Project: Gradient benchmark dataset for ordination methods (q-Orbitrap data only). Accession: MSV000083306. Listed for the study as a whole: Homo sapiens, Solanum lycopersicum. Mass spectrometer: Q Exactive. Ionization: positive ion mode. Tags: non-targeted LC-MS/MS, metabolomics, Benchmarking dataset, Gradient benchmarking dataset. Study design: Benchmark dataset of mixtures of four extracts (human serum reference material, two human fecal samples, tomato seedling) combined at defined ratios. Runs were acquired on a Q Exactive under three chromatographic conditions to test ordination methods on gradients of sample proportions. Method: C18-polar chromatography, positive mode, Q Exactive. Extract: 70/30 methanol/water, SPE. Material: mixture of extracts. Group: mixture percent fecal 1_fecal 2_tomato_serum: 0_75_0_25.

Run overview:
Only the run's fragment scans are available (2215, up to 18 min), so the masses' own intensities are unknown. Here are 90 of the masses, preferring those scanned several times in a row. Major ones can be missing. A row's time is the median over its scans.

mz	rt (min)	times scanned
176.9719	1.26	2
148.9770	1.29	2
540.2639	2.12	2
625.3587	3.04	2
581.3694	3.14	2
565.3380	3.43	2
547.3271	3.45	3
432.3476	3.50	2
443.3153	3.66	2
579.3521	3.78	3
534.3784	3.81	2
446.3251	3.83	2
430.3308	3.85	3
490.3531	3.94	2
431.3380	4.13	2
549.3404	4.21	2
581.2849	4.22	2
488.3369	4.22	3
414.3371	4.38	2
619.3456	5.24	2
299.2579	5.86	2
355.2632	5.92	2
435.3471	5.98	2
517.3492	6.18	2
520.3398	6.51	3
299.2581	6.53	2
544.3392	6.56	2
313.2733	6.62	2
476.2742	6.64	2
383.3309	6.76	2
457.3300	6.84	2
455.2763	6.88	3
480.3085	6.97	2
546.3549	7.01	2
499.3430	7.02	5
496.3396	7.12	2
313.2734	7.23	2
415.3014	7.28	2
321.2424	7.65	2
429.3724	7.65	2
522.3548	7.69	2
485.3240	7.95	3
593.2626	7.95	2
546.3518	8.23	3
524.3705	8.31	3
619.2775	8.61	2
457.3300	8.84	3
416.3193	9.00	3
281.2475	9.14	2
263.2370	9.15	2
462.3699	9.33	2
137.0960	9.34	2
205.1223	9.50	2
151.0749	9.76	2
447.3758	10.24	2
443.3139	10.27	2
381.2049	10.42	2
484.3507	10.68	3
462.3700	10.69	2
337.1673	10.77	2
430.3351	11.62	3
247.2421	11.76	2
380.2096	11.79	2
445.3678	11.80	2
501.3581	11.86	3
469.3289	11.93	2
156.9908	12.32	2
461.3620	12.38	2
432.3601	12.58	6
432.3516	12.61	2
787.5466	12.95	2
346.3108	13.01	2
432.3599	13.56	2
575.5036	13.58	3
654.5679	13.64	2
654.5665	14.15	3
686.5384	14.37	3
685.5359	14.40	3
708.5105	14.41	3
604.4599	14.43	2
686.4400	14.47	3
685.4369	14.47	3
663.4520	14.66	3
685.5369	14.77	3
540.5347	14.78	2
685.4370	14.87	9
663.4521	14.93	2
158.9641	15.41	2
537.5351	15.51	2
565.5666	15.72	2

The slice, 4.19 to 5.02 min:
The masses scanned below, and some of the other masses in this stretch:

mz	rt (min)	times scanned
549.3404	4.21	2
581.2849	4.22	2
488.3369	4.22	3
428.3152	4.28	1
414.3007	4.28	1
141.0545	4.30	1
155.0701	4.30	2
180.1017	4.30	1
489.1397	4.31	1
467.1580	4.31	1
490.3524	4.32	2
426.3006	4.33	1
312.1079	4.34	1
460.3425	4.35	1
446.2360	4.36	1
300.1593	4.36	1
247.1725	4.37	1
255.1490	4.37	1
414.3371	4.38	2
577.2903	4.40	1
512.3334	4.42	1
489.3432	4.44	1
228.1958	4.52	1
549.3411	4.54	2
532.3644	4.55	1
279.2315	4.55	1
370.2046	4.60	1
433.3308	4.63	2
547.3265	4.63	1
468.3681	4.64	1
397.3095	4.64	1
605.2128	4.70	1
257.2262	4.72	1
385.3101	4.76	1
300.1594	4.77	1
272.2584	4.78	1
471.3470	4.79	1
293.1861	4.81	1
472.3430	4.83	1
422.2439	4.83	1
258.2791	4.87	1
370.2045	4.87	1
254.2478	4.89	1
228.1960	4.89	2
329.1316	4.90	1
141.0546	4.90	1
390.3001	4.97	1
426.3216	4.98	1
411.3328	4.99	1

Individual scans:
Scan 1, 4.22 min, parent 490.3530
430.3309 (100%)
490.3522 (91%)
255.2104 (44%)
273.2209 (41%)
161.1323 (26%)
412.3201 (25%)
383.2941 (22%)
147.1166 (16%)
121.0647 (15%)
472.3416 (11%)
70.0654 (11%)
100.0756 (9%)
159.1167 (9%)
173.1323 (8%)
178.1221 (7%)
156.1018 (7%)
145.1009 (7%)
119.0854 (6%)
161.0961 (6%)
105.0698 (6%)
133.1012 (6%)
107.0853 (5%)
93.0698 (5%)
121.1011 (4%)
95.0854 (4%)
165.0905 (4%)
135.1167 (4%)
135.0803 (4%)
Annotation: Composition C29H48NO5+; not identified further. (p = 1.00) Likely class: Steroids and steroid derivatives.

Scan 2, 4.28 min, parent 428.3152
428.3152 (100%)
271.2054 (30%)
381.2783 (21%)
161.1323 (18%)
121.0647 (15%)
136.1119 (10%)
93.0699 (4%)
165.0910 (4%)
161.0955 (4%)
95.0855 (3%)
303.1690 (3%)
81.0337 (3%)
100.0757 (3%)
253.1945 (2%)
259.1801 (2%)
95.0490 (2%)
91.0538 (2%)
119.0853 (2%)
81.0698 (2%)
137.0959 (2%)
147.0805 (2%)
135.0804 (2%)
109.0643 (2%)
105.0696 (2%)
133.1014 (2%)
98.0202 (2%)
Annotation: Tentative composition C27H42NO3+. (p = 0.83)

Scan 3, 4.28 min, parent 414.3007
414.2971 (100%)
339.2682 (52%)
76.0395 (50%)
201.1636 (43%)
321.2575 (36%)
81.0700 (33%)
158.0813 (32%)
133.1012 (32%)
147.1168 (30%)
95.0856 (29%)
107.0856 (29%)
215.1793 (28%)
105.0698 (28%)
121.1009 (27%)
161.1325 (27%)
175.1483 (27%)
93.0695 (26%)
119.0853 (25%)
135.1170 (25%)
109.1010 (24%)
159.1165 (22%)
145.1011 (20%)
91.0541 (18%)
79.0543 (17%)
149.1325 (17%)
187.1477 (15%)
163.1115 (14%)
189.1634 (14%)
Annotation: Neutral formula C26H43NO5 ([M+H-2H2O]+); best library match Glycoursodeoxycholic acid, SMILES CC(CCC(=O)NCC(=O)O)C1CCC2C3C(O)CC4CC(O)CCC4(C)C3CCC12C. Class: Steroids and steroid derivatives.

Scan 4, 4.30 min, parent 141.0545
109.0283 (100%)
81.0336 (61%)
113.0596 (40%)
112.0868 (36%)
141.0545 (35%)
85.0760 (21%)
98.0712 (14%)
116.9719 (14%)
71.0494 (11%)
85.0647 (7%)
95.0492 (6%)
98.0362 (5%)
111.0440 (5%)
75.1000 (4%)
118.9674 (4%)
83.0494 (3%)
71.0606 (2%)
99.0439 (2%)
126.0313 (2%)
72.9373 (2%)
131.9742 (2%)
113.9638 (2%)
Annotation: C7H9O3+; most likely C7H8O3 as [M+H]+. No structure assigned. (p = 0.78)

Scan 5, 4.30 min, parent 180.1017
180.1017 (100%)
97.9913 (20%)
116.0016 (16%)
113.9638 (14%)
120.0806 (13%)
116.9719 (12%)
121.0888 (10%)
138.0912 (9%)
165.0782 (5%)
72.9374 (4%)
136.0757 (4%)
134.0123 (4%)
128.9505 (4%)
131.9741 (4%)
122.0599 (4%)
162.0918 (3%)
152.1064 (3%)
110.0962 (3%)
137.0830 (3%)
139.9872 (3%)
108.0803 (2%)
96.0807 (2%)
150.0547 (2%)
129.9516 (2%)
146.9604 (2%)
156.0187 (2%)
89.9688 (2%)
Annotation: Tentative composition C10H14NO2+.

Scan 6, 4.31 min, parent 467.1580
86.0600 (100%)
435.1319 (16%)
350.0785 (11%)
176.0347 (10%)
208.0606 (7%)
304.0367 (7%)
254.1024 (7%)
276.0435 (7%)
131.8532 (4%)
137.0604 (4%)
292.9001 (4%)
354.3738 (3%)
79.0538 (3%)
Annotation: C22H28ClN2O7+; most likely C22H27ClN2O7 as [M+H]+. No structure assigned. (p = 0.98)

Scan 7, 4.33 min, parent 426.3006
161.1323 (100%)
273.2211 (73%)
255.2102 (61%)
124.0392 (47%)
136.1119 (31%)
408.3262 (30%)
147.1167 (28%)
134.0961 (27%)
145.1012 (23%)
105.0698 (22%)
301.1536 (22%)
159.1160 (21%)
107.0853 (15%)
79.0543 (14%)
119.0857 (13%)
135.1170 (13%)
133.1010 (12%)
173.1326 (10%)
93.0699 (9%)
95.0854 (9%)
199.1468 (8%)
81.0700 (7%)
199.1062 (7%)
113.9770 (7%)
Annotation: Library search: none. Candidate ion formulas, none certain: C27H40NO3+, score 0.76. If right, neutral C27H39NO3, [M+H]+. Small ions: 161.1323 C12H17+, 147.1167 C11H15+, 136.1119 C9H14N+, 134.0961 C9H12N+, 124.0392 C6H6NO2+.

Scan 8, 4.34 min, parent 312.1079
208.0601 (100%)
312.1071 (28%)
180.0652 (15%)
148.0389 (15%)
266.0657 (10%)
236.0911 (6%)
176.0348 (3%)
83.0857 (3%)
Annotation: Tentative composition C14H18NO7+. (p = 0.80)

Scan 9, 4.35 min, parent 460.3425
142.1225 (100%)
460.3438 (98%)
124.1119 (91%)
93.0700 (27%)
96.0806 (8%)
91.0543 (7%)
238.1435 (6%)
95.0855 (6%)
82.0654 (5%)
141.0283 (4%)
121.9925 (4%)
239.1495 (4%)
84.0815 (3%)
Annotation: Composition C28H46NO4+; not identified further. (p = 0.98)

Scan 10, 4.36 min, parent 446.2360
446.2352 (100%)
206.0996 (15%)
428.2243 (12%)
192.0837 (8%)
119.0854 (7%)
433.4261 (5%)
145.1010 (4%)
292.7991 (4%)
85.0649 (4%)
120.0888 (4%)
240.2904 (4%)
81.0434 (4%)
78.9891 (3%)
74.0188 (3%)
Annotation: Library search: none. Candidate ion formulas, none certain: C25H36NO4S+, score 0.54. If right, neutral C25H35NO4S, [M+H]+. Losses from the precursor: H2O to 428.2243. Small ions: 145.1010 C11H13+, 119.0854 C9H11+, 85.0649 C5H9O+.

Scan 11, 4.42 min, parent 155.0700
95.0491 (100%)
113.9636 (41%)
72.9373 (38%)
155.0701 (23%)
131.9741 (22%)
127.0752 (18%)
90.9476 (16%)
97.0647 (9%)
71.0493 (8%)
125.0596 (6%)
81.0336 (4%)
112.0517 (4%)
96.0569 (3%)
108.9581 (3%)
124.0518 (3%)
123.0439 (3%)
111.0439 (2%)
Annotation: Composition C8H11O3+; not identified further. (p = 1.00)

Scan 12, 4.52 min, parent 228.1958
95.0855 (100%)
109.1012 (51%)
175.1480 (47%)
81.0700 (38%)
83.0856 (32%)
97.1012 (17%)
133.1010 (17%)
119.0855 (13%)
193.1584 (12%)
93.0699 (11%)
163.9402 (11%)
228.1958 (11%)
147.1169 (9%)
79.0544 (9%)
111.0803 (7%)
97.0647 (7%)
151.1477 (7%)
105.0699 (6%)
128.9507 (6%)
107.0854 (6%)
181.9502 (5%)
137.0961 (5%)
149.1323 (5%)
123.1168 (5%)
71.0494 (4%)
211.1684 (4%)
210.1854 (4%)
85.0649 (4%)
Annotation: Composition C13H26NO2+; not identified further. (p = 1.00) Likely class: Fatty Acyls.

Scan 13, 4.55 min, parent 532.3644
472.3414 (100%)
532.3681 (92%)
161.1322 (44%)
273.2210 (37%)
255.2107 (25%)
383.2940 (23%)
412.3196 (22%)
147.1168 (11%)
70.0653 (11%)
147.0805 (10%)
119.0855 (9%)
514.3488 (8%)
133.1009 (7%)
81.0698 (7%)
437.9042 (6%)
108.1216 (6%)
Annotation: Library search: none. Candidate ion formulas, none certain: C31H50NO6+, score 0.47. Small ions: 161.1322 C12H17+, 147.1168 C11H15+, 133.1009 C10H13+, 119.0855 C9H11+, 70.0653 C4H8N+.

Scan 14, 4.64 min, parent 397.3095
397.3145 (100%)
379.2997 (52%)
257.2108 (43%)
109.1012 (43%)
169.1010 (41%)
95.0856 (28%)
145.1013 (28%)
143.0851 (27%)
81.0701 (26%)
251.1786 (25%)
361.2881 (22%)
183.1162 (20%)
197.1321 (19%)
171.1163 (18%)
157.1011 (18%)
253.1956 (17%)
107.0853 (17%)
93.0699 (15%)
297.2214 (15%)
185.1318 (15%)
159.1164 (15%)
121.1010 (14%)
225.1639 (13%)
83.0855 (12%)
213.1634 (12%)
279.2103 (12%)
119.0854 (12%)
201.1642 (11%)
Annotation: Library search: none. Formula: undetermined. Losses from the precursor: H2O to 379.2997, 2 H2O to 361.2881. Small ions: 169.1010 C13H13+, 145.1013 C11H13+, 143.0851 C11H11+, 109.1012 C8H13+, 95.0856 C7H11+.

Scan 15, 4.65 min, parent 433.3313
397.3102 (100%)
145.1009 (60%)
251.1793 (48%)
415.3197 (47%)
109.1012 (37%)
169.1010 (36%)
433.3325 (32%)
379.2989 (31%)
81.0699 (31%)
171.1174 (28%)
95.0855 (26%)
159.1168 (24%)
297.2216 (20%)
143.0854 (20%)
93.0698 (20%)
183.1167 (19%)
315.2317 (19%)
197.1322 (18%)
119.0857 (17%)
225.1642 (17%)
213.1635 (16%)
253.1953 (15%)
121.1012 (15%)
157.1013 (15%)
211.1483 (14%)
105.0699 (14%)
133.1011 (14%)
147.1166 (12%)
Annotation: Composition C27H45O4+; not identified further. (p = 1.00)

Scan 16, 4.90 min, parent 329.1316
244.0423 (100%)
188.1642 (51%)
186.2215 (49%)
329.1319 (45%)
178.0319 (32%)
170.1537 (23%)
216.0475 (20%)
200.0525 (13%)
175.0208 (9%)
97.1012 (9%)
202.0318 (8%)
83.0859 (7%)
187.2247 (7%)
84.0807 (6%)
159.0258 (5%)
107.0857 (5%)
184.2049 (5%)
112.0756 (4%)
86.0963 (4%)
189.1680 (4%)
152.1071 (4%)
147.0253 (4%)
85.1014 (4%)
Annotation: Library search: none. Formula: undetermined. Small ions: 97.1012 C7H13+, 84.0807 C5H10N+, 83.0859 C6H11+.

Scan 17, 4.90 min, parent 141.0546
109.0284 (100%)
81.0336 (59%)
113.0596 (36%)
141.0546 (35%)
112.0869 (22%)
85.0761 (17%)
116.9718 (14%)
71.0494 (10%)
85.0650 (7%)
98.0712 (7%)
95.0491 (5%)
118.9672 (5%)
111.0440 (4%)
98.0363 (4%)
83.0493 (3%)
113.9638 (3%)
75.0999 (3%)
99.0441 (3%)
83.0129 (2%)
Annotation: C7H9O3+; most likely C7H8O3 as [M+H]+. No structure assigned. (p = 0.79)

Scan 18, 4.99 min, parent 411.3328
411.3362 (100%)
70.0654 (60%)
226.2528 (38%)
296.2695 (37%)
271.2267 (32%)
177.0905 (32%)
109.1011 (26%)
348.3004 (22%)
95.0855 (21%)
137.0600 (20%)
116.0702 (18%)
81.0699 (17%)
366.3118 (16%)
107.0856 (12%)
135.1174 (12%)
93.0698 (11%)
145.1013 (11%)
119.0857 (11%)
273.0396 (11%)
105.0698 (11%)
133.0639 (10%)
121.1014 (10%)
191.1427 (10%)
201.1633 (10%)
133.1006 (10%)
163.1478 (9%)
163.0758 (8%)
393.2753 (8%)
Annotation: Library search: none. Candidate ion formulas, none certain: C22H43N4O3+, score 0.46. Losses from the precursor: CH3NO to 366.3118. Small ions: 137.0600 C8H9O2+, 116.0702 C5H10NO2+, 109.1011 C8H13+, 95.0855 C7H11+, 70.0654 C4H8N+.

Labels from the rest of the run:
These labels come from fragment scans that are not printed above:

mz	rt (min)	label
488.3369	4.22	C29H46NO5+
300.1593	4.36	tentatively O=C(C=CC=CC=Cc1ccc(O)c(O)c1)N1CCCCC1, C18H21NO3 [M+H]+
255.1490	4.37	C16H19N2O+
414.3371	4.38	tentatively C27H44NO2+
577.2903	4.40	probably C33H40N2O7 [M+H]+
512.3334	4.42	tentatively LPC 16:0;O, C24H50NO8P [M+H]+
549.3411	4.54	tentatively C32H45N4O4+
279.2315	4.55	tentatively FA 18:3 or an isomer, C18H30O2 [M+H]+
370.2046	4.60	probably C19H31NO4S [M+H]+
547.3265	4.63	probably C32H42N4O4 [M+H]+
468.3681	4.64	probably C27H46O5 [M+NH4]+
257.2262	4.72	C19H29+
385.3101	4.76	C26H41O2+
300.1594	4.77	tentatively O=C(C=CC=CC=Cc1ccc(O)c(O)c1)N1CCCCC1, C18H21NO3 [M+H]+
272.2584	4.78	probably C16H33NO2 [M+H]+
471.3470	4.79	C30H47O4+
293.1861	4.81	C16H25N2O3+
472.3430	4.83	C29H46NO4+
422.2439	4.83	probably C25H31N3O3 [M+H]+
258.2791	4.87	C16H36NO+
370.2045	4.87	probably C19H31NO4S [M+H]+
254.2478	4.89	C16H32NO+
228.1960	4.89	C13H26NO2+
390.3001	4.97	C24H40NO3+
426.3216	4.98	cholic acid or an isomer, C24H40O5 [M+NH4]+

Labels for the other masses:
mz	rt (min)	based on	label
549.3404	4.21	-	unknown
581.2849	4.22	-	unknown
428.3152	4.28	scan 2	tentatively C27H42NO3+
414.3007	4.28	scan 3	putatively Glycoursodeoxycholic acid, C26H43NO5 [M+H-2H2O]+
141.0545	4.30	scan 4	probably C7H8O3 [M+H]+
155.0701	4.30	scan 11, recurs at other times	C8H11O3+ (perhaps background, or a peak's tail)
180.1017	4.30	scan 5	tentatively C10H14NO2+
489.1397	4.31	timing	probably [M+Na]+ of the molecule that gives 467.1580 (C22H27ClN2O7)
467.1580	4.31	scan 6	probably C22H27ClN2O7 [M+H]+
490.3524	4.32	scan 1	C29H48NO5+
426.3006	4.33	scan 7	unknown
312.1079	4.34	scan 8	tentatively C14H18NO7+
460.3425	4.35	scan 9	C28H46NO4+
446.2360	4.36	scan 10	unknown
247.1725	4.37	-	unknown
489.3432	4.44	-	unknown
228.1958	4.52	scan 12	C13H26NO2+
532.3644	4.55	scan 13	unknown
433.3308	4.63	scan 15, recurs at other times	C27H45O4+ (perhaps background, or a peak's tail)
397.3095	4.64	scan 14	unknown
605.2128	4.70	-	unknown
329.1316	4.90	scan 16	unknown
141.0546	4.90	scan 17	probably C7H8O3 [M+H]+
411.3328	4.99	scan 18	unknown

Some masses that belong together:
- At 4.31 min, 2 masses probably come from one molecule, C22H27ClN2O7: 467.1580 [M+H]+ and 489.1397 [M+Na]+.